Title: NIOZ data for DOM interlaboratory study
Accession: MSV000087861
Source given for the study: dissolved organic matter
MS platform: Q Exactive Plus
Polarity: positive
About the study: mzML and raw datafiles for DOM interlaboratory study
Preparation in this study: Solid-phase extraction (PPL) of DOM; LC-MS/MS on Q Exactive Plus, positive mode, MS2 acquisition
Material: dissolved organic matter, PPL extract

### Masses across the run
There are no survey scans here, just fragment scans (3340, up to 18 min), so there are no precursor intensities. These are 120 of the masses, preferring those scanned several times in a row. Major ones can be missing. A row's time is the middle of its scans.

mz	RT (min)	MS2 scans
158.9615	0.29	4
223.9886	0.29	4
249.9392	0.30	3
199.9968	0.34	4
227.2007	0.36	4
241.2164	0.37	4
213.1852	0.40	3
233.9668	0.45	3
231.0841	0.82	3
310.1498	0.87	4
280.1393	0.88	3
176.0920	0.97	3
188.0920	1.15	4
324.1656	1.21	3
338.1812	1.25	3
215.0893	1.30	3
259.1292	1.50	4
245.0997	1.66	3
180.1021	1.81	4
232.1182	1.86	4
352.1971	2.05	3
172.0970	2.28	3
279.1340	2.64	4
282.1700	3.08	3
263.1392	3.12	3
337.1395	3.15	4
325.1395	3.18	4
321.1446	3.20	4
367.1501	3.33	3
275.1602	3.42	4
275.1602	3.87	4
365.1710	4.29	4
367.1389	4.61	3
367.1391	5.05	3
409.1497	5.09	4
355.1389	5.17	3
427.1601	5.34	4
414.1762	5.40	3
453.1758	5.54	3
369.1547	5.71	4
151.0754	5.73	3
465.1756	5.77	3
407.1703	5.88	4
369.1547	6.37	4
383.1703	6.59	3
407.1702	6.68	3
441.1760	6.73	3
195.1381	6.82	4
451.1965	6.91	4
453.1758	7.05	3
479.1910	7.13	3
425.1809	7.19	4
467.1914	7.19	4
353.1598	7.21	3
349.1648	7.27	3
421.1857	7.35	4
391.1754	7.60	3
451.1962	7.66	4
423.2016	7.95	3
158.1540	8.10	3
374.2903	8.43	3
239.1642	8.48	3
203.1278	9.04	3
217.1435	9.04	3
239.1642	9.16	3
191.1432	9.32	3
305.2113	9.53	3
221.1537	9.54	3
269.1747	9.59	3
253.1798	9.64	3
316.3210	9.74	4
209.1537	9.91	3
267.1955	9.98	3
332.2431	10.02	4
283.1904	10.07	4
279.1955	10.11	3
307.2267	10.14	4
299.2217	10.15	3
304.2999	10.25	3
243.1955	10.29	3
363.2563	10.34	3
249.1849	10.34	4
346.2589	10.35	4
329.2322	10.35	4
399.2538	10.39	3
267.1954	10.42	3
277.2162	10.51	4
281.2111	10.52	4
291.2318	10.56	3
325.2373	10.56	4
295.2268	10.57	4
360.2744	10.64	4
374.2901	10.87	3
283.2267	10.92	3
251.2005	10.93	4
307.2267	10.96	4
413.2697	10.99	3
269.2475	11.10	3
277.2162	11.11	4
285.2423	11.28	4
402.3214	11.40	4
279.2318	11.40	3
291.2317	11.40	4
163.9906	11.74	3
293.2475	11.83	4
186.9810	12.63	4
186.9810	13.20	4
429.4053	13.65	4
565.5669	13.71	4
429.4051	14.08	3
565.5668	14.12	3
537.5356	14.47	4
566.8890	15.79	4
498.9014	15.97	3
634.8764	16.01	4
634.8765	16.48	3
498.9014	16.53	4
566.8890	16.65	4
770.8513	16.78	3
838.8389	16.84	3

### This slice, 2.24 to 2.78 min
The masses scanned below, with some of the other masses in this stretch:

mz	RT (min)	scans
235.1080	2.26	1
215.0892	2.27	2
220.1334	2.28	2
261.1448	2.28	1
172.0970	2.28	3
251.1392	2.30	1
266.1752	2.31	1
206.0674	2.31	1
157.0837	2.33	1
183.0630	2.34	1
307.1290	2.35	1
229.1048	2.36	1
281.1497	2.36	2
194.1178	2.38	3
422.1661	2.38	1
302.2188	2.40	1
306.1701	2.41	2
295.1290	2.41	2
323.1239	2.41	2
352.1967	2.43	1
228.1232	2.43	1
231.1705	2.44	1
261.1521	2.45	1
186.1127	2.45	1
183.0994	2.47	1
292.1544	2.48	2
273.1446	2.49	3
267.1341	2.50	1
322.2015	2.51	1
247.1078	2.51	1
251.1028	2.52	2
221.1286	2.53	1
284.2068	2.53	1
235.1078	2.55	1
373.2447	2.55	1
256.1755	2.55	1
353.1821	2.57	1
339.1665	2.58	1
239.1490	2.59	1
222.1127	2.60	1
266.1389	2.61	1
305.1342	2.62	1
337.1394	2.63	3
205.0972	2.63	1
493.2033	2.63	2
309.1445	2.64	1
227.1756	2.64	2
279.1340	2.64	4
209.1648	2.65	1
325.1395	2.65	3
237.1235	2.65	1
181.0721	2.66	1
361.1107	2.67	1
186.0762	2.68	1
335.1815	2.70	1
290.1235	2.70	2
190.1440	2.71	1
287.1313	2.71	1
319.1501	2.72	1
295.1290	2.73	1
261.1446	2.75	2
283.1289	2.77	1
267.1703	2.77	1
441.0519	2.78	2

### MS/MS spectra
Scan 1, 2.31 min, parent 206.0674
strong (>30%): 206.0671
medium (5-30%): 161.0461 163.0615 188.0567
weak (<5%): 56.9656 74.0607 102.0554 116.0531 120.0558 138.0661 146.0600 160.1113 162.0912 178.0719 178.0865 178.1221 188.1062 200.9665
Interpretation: Tentative composition C8H8N5O2+. The call may need more than this one scan.
Structure candidates for C8H7N5O2 [M+H]+, most likely first:
- 6-acetyl-2-amino-3H-pteridin-4-one, CC(=O)c1cnc2nc(N)[nH]c(=O)c2n1 (21%)
- 7-acetyl-2-amino-3H-pteridin-4-one, CC(=O)c1cnc2c(=O)[nH]c(N)nc2n1 (8%)
- fpreQ1, NC1=NC(=O)C2=C(CNC=O)C=NC2=N1 (8%)
- not listed (63%)
Peak assignments:
- 120.0558 C6H6N3+
- 138.0661 C6H8N3O+
- 146.0600 C7H6N4+•
- 161.0461 C7H5N4O+
- 163.0615 C7H7N4O+
- 178.0719 C7H8N5O+
- 188.0567 C8H6N5O+
- 206.0671 C8H8N5O2+ (precursor)

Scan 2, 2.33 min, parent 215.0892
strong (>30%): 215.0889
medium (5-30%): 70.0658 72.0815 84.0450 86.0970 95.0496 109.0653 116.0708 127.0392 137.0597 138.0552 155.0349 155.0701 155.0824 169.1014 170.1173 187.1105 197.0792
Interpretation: Precursor loses H2O to 197.0792. Low-mass fragments fit 169.1014 C13H13+, 155.0824 C7H11N2O2+, 138.0552 C7H8NO2+, 84.0450 C4H6NO+, 70.0658 C4H8N+. Possible markers: 84.0450 (glutamate or glutamine fragment), 70.0658 (proline immonium). No confident formula. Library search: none.

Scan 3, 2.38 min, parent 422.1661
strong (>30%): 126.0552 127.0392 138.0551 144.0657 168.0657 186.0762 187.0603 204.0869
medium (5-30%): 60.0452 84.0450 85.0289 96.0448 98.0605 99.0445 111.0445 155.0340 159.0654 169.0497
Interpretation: Composition C17H28NO11+; not identified further.
Peak assignments:
- 60.0452 C2H6NO+
- 84.0450 C4H6NO+
- 85.0289 C4H5O2+
- 96.0448 C5H6NO+
- 98.0605 C5H8NO+
- 99.0445 C5H7O2+
- 111.0445 C6H7O2+
- 126.0552 C6H8NO2+
- 127.0392 C6H7O3+
- 138.0551 C7H8NO2+
- 144.0657 C6H10NO3+
- 155.0340 C7H7O4+
- 159.0654 C7H11O4+
- 168.0657 C8H10NO3+
- 169.0497 C8H9O4+
- 186.0762 C8H12NO4+
- 187.0603 C8H11O5+
- 204.0869 C8H14NO5+

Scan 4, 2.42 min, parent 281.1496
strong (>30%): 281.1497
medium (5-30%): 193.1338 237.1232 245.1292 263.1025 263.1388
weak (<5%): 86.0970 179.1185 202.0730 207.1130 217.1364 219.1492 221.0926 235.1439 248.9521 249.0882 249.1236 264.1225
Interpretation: Composition C14H21N2O4+; not identified further.
Peak assignments:
- 86.0970 C5H12N+
- 179.1185 C10H15N2O+
- 193.1338 C11H17N2O+
- 207.1130 C11H15N2O2+
- 219.1492 C13H19N2O+
- 221.0926 C11H13N2O3+
- 235.1439 C13H19N2O2+
- 237.1232 C12H17N2O3+
- 245.1292 C14H17N2O2+
- 249.1236 C13H17N2O3+
- 263.1388 C14H19N2O3+
- 281.1497 C14H21N2O4+ (precursor)

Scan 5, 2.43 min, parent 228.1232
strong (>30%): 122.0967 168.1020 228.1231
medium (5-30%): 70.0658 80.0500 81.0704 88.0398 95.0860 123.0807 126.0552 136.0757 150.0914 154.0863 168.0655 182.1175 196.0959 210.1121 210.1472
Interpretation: Ion C11H18NO4+, likely [M+H]+ of C11H17NO4; structure open.
Peak assignments:
- 70.0658 C4H8N+
- 80.0500 C5H6N+
- 81.0704 C6H9+
- 88.0398 C3H6NO2+
- 95.0860 C7H11+
- 122.0967 C8H12N+
- 123.0807 C8H11O+
- 126.0552 C6H8NO2+
- 136.0757 C8H10NO+
- 150.0914 C9H12NO+
- 154.0863 C8H12NO2+
- 168.0655 C8H10NO3+
- 168.1020 C9H14NO2+
- 182.1175 C10H16NO2+
- 210.1121 C11H16NO3+
- 228.1231 C11H18NO4+ (precursor)

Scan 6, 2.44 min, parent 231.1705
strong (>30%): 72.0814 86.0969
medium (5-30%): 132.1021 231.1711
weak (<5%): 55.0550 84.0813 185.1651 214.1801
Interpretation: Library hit: ValylIsoleucine; C11H22N2O3; [M+H]+; CCC(C)C(NC(=O)C(N)C(C)C)C(=O)O. A positional isomer or stereoisomer could give the same spectrum.
Peak assignments:
- 55.0550 C4H7+
- 72.0814 C4H10N+
- 84.0813 C5H10N+
- 86.0969 C5H12N+
- 132.1021 C6H14NO2+
- 185.1651 C10H21N2O+
- 231.1711 C11H23N2O3+ (precursor)

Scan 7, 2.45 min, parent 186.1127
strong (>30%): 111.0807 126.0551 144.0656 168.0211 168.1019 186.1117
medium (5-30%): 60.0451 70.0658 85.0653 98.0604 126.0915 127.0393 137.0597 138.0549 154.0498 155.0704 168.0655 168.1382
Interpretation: Composition C9H16NO3+; not identified further.
Peak assignments:
- 60.0451 C2H6NO+
- 70.0658 C4H8N+
- 85.0653 C5H9O+
- 98.0604 C5H8NO+
- 111.0807 C7H11O+
- 126.0551 C6H8NO2+
- 126.0915 C7H12NO+
- 127.0393 C6H7O3+
- 137.0597 C8H9O2+
- 138.0549 C7H8NO2+
- 144.0656 C6H10NO3+
- 155.0704 C8H11O3+
- 168.1019 C9H14NO2+
- 186.1117 C9H16NO3+ (precursor)

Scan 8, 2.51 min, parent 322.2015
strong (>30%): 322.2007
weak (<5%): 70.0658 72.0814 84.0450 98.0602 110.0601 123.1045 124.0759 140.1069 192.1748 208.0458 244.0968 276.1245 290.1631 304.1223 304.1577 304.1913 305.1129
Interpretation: Ion C18H28NO4+, likely [M+H]+ of C18H27NO4; structure open.
Peak assignments:
- 70.0658 C4H8N+
- 72.0814 C4H10N+
- 84.0450 C4H6NO+
- 98.0602 C5H8NO+
- 110.0601 C6H8NO+
- 124.0759 C7H10NO+
- 140.1069 C8H14NO+
- 192.1748 C13H22N+
- 304.1913 C18H26NO3+
- 322.2007 C18H28NO4+ (precursor)

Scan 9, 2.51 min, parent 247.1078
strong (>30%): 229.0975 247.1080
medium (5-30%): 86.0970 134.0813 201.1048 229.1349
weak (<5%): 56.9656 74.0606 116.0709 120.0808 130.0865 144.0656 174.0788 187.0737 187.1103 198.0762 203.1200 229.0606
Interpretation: Composition C13H15N2O3+; not identified further.

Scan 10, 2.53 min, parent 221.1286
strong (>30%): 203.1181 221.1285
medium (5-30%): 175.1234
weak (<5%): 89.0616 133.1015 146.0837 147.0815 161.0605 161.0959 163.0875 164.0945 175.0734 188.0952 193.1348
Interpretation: Ion C12H17N2O2+, likely [M+H]+ of C12H16N2O2; structure open.
Peak assignments:
- 161.0605 C10H9O2+
- 161.0959 C11H13O+
- 175.1234 C11H15N2+
- 193.1348 C11H17N2O+
- 203.1181 C12H15N2O+
- 221.1285 C12H17N2O2+ (precursor)

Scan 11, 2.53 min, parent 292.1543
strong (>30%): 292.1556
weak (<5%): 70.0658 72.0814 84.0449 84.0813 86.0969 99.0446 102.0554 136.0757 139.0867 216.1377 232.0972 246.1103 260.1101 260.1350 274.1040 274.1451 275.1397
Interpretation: Ion C16H22NO4+, likely [M+H]+ of C16H21NO4; structure open.
Peak assignments:
- 70.0658 C4H8N+
- 72.0814 C4H10N+
- 84.0449 C4H6NO+
- 84.0813 C5H10N+
- 86.0969 C5H12N+
- 99.0446 C5H7O2+
- 102.0554 C4H8NO2+
- 136.0757 C8H10NO+
- 232.0972 C13H14NO3+
- 274.1451 C16H20NO3+
- 292.1556 C16H22NO4+ (precursor)

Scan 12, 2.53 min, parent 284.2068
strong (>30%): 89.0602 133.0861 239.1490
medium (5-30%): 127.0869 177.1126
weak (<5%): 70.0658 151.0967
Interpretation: Tentatively 3,6,9,12,15-Pentaoxaheptadecan-1-ol, CCOCCOCCOCCOCCOCCO (C12H26O6, [M+NH4]+). Likely class: Organooxygen compounds.
Structure candidates for C12H26O6 [M+NH4]+, most likely first:
- 3,6,9,12,15-Pentaoxaheptadecan-1-ol, CCOCCOCCOCCOCCOCCO (54%)
- not listed (46%)
Peak assignments:
- 89.0602 C4H9O2+
- 133.0861 C6H13O3+
- 151.0967 C6H15O4+
- 239.1490 C10H23O6+

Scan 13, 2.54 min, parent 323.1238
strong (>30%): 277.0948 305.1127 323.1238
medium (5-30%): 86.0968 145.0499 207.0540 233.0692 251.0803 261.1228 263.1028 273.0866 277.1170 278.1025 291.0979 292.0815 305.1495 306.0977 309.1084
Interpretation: Composition C15H19N2O6+; not identified further.
Peak assignments:
- 86.0968 C5H12N+
- 145.0499 C6H9O4+
- 207.0540 C10H9NO4+•
- 233.0692 C12H11NO4+•
- 251.0803 C12H13NO5+•
- 263.1028 C13H15N2O4+
- 277.0948 C14H15NO5+•
- 278.1025 C14H16NO5+
- 291.0979 C14H15N2O5+
- 292.0815 C14H14NO6+
- 306.0977 C15H16NO6+
- 309.1084 C14H17N2O6+
- 323.1238 C15H19N2O6+ (precursor)

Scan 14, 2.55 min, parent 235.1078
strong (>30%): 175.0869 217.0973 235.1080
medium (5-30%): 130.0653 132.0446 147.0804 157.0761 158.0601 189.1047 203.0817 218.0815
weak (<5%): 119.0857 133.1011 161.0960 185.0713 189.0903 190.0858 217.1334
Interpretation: Composition C12H15N2O3+; not identified further.
Peak assignments:
- 119.0857 C9H11+
- 130.0653 C9H8N+
- 132.0446 C8H6NO+
- 147.0804 C10H11O+
- 157.0761 C10H9N2+
- 158.0601 C10H8NO+
- 161.0960 C11H13O+
- 175.0869 C10H11N2O+
- 185.0713 C11H9N2O+
- 203.0817 C11H11N2O2+
- 217.0973 C12H13N2O2+
- 218.0815 C12H12NO3+
- 235.1080 C12H15N2O3+ (precursor)

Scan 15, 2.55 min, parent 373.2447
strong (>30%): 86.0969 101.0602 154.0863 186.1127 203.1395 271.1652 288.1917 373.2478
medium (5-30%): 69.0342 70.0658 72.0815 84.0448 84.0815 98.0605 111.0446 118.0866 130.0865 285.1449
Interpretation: Ion C17H33N4O5+, likely [M+H]+ of C17H32N4O5; structure open.
Peak assignments:
- 69.0342 C4H5O+
- 70.0658 C4H8N+
- 72.0815 C4H10N+
- 84.0448 C4H6NO+
- 84.0815 C5H10N+
- 86.0969 C5H12N+
- 98.0605 C5H8NO+
- 101.0602 C5H9O2+
- 111.0446 C6H7O2+
- 118.0866 C5H12NO2+
- 130.0865 C6H12NO2+
- 154.0863 C8H12NO2+
- 186.1127 C9H16NO3+
- 203.1395 C9H19N2O3+
- 271.1652 C13H23N2O4+
- 285.1449 C13H21N2O5+
- 288.1917 C13H26N3O4+
- 373.2478 C17H33N4O5+ (precursor)

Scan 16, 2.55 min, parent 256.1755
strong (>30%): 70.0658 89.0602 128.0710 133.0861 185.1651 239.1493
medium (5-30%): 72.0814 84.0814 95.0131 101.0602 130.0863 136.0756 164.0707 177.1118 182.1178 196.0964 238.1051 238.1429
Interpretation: Tentative composition C10H26NO6+.
Peak assignments:
- 70.0658 C4H8N+
- 72.0814 C4H10N+
- 84.0814 C5H10N+
- 89.0602 C4H9O2+
- 95.0131 C5H3O2+
- 101.0602 C5H9O2+
- 128.0710 C6H10NO2+
- 130.0863 C6H12NO2+
- 133.0861 C6H13O3+
- 136.0756 C8H10NO+
- 177.1118 C8H17O4+
- 239.1493 C10H23O6+

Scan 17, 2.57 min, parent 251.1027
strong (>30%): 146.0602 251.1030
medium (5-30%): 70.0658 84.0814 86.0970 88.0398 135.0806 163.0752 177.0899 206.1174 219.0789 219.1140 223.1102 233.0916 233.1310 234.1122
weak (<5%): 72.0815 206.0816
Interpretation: Best formula C12H14N2O4 as [M+H]+; not identified further.
Peak assignments:
- 70.0658 C4H8N+
- 72.0815 C4H10N+
- 84.0814 C5H10N+
- 88.0398 C3H6NO2+
- 135.0806 C9H11O+
- 146.0602 C9H8NO+
- 163.0752 C10H11O2+
- 206.0816 C11H12NO3+
- 251.1030 C12H15N2O4+ (precursor)

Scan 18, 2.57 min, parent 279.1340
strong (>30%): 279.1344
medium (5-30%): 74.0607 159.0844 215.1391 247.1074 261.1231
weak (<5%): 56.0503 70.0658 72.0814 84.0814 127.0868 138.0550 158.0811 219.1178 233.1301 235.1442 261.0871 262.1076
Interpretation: Ion C14H19N2O4+, likely [M+H]+ of C14H18N2O4; structure open.
Peak assignments:
- 56.0503 C3H6N+
- 70.0658 C4H8N+
- 72.0814 C4H10N+
- 74.0607 C3H8NO+
- 84.0814 C5H10N+
- 127.0868 C6H11N2O+
- 138.0550 C7H8NO2+
- 158.0811 C7H12NO3+
- 233.1301 C13H17N2O2+
- 235.1442 C13H19N2O2+
- 262.1076 C14H16NO4+
- 279.1344 C14H19N2O4+ (precursor)

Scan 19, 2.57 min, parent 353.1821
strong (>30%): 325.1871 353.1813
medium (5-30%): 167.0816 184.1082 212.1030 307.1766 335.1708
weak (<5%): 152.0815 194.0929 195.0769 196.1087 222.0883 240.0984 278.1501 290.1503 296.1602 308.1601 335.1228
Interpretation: Composition C16H25N4O5+; not identified further.
Peak assignments:
- 167.0816 C8H11N2O2+
- 184.1082 C8H14N3O2+
- 195.0769 C9H11N2O3+
- 212.1030 C9H14N3O3+
- 240.0984 C10H14N3O4+
- 290.1503 C15H20N3O3+
- 307.1766 C15H23N4O3+
- 325.1871 C15H25N4O4+
- 353.1813 C16H25N4O5+ (precursor)

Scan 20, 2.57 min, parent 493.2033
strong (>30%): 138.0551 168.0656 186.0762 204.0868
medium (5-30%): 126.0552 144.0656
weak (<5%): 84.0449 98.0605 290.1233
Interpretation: Ion C20H33N2O12+, likely [M+H]+ of C20H32N2O12; structure open.
Peak assignments:
- 84.0449 C4H6NO+
- 98.0605 C5H8NO+
- 126.0552 C6H8NO2+
- 138.0551 C7H8NO2+
- 144.0656 C6H10NO3+
- 168.0656 C8H10NO3+
- 186.0762 C8H12NO4+
- 204.0868 C8H14NO5+

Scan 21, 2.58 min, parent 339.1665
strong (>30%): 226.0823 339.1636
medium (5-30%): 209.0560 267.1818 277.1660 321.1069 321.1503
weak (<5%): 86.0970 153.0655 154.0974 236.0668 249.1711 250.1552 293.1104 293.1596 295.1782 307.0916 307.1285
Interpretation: Formula candidates: C15H23N4O5+ 0.67. If right, neutral C15H22N4O5, [M+H]+. If C15H23N4O5+: peaks explained: 295.1782 C14H23N4O3+, 277.1660 C14H21N4O2+, 267.1818 C13H23N4O2+, 250.1552 C13H20N3O2+, 249.1711 C13H21N4O+, 236.0668 C10H10N3O4+, 226.0823 C9H12N3O4+, 209.0560 C9H9N2O4+, 154.0974 C7H12N3O+, 153.0655 C7H9N2O2+, 86.0970 C5H12N+. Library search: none.

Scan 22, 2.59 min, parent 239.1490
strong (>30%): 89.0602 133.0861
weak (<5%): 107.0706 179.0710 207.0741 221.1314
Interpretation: Composition C10H23O6+; not identified further. May be an in-source fragment.
Peak assignments:
- 89.0602 C4H9O2+
- 133.0861 C6H13O3+

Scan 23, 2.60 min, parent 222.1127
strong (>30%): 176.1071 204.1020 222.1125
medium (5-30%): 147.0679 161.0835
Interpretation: Ion C12H16NO3+, likely [M+H]+ of C12H15NO3; structure open.
Peak assignments:
- 176.1071 C11H14NO+
- 204.1020 C12H14NO2+
- 222.1125 C12H16NO3+ (precursor)

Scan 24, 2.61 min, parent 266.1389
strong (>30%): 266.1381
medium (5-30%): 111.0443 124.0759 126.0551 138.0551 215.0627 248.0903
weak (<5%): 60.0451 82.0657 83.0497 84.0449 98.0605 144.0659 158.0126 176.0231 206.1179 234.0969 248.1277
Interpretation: Composition C14H20NO4+; not identified further.
Peak assignments:
- 60.0451 C2H6NO+
- 82.0657 C5H8N+
- 83.0497 C5H7O+
- 84.0449 C4H6NO+
- 98.0605 C5H8NO+
- 111.0443 C6H7O2+
- 124.0759 C7H10NO+
- 126.0551 C6H8NO2+
- 138.0551 C7H8NO2+
- 144.0659 C6H10NO3+
- 206.1179 C12H16NO2+
- 266.1381 C14H20NO4+ (precursor)

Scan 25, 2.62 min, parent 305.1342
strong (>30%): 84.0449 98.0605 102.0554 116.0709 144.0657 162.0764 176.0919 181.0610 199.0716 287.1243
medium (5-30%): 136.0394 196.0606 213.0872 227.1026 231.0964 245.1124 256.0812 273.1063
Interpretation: Ion C12H21N2O7+, likely [M+H]+ of C12H20N2O7; structure open.
Peak assignments:
- 84.0449 C4H6NO+
- 98.0605 C5H8NO+
- 102.0554 C4H8NO2+
- 116.0709 C5H10NO2+
- 136.0394 C7H6NO2+
- 144.0657 C6H10NO3+
- 162.0764 C6H12NO4+
- 176.0919 C7H14NO4+
- 196.0606 C9H10NO4+
- 199.0716 C8H11N2O4+
- 213.0872 C9H13N2O4+
- 227.1026 C10H15N2O4+
- 287.1243 C12H19N2O6+

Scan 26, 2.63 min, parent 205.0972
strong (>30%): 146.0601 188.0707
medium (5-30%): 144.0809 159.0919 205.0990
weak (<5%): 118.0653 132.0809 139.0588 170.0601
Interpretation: [M+H]+, C11H12N2O2, NC(Cc1c[nH]c2ccccc12)C(=O)O, Tryptophan [level 2] The isomer O=C(O)CNCc1c[nH]c2ccccc12 fits about as well.
Peak assignments:
- 118.0653 C8H8N+
- 132.0809 C9H10N+
- 144.0809 C10H10N+
- 146.0601 C9H8NO+
- 159.0919 C10H11N2+
- 170.0601 C11H8NO+
- 188.0707 C11H10NO2+
- 205.0990 C11H13N2O2+ (precursor)

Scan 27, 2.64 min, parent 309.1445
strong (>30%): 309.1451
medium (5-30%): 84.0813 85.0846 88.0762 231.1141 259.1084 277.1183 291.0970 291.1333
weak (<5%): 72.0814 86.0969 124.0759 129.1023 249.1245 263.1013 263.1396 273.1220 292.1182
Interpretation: Composition C15H21N2O5+; not identified further.
Peak assignments:
- 72.0814 C4H10N+
- 84.0813 C5H10N+
- 86.0969 C5H12N+
- 88.0762 C4H10NO+
- 124.0759 C7H10NO+
- 129.1023 C6H13N2O+
- 231.1141 C13H15N2O2+
- 249.1245 C13H17N2O3+
- 259.1084 C14H15N2O3+
- 263.1396 C14H19N2O3+
- 277.1183 C14H17N2O4+
- 292.1182 C15H18NO5+
- 309.1451 C15H21N2O5+ (precursor)

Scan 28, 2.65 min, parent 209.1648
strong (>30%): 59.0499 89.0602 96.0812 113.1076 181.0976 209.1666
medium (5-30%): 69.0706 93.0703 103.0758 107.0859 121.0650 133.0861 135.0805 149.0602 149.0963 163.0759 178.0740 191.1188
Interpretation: Tentative composition C12H21N2O+.
Peak assignments:
- 59.0499 C3H7O+
- 69.0706 C5H9+
- 93.0703 C7H9+
- 96.0812 C6H10N+
- 107.0859 C8H11+
- 113.1076 C6H13N2+
- 121.0650 C8H9O+
- 135.0805 C9H11O+
- 149.0963 C10H13O+
- 209.1666 C12H21N2O+ (precursor)

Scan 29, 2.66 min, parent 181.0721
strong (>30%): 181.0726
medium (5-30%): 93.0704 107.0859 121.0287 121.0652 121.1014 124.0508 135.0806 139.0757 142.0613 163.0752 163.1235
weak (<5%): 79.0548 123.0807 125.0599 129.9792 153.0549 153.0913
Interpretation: Ion C7H9N4O2+, likely [M+H]+ of C7H8N4O2; structure open.

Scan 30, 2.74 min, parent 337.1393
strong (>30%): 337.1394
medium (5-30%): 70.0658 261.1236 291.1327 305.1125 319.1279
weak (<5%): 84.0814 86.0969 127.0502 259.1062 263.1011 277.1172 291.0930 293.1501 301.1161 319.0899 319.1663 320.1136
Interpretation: Tentative composition C16H21N2O6+. This scan alone may not settle the call.

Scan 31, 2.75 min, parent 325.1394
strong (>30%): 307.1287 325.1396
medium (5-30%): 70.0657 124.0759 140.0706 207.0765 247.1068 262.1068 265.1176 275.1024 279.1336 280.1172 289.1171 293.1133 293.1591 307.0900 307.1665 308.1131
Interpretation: Tentative composition C15H21N2O6+.

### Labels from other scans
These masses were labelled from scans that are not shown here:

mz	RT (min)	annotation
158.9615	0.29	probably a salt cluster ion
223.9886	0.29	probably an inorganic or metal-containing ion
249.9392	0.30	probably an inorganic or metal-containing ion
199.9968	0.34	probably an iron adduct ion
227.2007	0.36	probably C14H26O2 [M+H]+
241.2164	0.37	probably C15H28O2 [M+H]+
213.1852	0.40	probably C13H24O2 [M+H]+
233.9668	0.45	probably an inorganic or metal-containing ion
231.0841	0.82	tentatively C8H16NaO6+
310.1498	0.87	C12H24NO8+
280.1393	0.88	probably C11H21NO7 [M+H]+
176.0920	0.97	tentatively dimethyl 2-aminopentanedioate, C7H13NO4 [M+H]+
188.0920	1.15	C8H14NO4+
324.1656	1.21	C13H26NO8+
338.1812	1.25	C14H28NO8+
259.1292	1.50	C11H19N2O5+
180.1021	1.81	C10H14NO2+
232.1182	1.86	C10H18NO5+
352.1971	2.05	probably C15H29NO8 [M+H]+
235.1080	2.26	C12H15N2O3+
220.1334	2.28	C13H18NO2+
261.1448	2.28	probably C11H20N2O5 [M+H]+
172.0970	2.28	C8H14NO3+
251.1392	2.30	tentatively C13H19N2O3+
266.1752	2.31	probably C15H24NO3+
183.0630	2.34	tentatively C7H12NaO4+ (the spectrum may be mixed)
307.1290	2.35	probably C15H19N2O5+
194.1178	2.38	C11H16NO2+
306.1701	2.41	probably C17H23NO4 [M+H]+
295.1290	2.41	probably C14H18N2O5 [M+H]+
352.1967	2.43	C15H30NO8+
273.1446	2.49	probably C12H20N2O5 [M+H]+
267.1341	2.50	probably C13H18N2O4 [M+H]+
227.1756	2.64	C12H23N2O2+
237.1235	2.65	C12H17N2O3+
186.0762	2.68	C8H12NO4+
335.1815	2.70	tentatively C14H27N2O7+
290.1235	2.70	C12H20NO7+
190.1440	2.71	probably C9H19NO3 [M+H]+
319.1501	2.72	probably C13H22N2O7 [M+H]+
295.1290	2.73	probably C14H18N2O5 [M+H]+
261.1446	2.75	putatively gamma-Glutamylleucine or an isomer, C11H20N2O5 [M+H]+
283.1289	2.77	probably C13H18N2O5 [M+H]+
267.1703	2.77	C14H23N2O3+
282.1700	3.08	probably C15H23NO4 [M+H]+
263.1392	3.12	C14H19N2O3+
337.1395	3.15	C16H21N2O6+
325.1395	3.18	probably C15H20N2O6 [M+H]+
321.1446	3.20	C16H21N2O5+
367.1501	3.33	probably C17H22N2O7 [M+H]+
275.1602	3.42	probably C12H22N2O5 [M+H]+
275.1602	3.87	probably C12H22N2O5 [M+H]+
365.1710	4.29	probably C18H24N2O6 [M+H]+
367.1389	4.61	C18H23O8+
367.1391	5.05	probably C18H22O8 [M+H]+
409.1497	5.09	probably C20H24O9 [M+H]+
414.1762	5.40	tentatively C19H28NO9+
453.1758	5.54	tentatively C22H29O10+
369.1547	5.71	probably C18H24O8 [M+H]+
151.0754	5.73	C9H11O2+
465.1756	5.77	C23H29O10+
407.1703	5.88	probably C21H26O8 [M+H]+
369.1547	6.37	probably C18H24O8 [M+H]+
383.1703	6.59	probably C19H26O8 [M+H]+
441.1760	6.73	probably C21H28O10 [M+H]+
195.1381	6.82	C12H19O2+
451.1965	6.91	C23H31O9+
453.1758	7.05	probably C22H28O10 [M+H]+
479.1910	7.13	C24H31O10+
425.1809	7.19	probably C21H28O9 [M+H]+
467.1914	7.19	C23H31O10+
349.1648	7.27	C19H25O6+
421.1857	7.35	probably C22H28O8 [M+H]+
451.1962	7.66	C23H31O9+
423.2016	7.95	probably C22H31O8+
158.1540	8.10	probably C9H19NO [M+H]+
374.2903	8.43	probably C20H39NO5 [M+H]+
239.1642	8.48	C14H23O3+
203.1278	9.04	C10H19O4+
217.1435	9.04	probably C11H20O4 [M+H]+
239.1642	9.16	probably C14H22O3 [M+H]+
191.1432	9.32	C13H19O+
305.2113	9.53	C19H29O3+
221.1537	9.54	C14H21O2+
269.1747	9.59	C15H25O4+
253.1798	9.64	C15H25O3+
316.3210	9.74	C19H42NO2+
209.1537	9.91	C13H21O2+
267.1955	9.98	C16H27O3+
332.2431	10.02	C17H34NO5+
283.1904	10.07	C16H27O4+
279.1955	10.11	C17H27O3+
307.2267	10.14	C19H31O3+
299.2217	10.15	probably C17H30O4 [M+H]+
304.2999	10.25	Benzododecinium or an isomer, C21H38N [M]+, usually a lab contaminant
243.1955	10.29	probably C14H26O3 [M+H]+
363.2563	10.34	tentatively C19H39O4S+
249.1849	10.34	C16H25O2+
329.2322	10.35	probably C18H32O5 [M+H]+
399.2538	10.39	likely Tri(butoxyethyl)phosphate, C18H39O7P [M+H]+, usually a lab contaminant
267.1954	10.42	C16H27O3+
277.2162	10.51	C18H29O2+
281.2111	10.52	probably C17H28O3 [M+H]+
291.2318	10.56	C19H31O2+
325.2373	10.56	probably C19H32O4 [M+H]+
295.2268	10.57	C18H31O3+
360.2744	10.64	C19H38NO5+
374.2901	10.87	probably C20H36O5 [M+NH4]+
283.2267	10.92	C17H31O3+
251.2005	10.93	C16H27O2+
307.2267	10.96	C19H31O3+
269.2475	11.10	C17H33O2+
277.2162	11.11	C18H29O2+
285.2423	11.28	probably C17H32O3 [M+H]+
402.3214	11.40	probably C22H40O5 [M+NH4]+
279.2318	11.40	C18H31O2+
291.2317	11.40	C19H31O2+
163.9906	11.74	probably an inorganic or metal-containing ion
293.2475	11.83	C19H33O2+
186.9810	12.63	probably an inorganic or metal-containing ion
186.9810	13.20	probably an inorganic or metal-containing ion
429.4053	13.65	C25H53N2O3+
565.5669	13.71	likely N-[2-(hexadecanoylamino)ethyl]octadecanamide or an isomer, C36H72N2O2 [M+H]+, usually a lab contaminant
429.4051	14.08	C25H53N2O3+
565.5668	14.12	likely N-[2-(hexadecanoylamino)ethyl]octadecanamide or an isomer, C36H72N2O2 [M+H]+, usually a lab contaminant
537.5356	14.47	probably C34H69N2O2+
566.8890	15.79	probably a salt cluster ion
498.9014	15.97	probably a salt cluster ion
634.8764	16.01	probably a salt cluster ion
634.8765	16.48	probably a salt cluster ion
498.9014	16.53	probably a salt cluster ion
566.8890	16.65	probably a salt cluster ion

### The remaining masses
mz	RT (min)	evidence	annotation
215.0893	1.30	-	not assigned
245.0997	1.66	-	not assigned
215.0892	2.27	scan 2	not assigned
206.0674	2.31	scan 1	tentatively C8H8N5O2+
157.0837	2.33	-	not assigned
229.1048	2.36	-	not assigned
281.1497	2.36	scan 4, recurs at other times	C14H21N2O4+ (perhaps background, or a peak's tail)
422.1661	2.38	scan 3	C17H28NO11+
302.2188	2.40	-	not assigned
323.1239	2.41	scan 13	C15H19N2O6+
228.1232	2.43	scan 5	probably C11H17NO4 [M+H]+
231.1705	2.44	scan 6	putatively ValylIsoleucine or an isomer, C11H22N2O3 [M+H]+
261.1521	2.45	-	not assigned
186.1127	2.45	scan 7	C9H16NO3+
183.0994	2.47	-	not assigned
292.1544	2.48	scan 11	probably C16H21NO4 [M+H]+
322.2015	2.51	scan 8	probably C18H27NO4 [M+H]+
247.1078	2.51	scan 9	probably C13H15N2O3+
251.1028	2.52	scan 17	probably C12H14N2O4 [M+H]+
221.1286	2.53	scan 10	probably C12H16N2O2 [M+H]+
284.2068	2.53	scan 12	tentatively 3,6,9,12,15-Pentaoxaheptadecan-1-ol, C12H26O6 [M+NH4]+, usually a lab contaminant
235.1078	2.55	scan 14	C12H15N2O3+
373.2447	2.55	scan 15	probably C17H32N4O5 [M+H]+
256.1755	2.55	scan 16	tentatively C10H26NO6+, in a PEG-type series, so probably a contaminant
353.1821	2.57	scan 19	C16H25N4O5+
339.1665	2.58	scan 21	not assigned
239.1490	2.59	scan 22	C10H23O6+
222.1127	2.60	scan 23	probably C12H15NO3 [M+H]+
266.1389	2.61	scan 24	C14H20NO4+
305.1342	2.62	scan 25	probably C12H20N2O7 [M+H]+
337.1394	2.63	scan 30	tentatively C16H21N2O6+
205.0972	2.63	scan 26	putatively Tryptophan or an isomer, C11H12N2O2 [M+H]+
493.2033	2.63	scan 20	probably C20H32N2O12 [M+H]+
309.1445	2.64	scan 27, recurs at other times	C15H21N2O5+ (perhaps background, or a peak's tail)
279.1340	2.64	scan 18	probably C14H18N2O4 [M+H]+
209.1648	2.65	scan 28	tentatively C12H21N2O+
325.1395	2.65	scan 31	tentatively C15H21N2O6+
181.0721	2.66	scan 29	probably C7H8N4O2 [M+H]+
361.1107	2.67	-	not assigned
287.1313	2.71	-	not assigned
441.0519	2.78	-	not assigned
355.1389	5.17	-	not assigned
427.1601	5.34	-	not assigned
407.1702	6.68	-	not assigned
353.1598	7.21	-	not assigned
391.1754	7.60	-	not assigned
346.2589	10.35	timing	probably [M+NH4]+ of the molecule that gives 329.2322 (C18H32O5)
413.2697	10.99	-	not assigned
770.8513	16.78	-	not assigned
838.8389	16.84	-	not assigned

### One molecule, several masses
- At 10.35 min, 2 masses probably come from one molecule, C18H32O5: 329.2322 [M+H]+ and 346.2589 [M+NH4]+.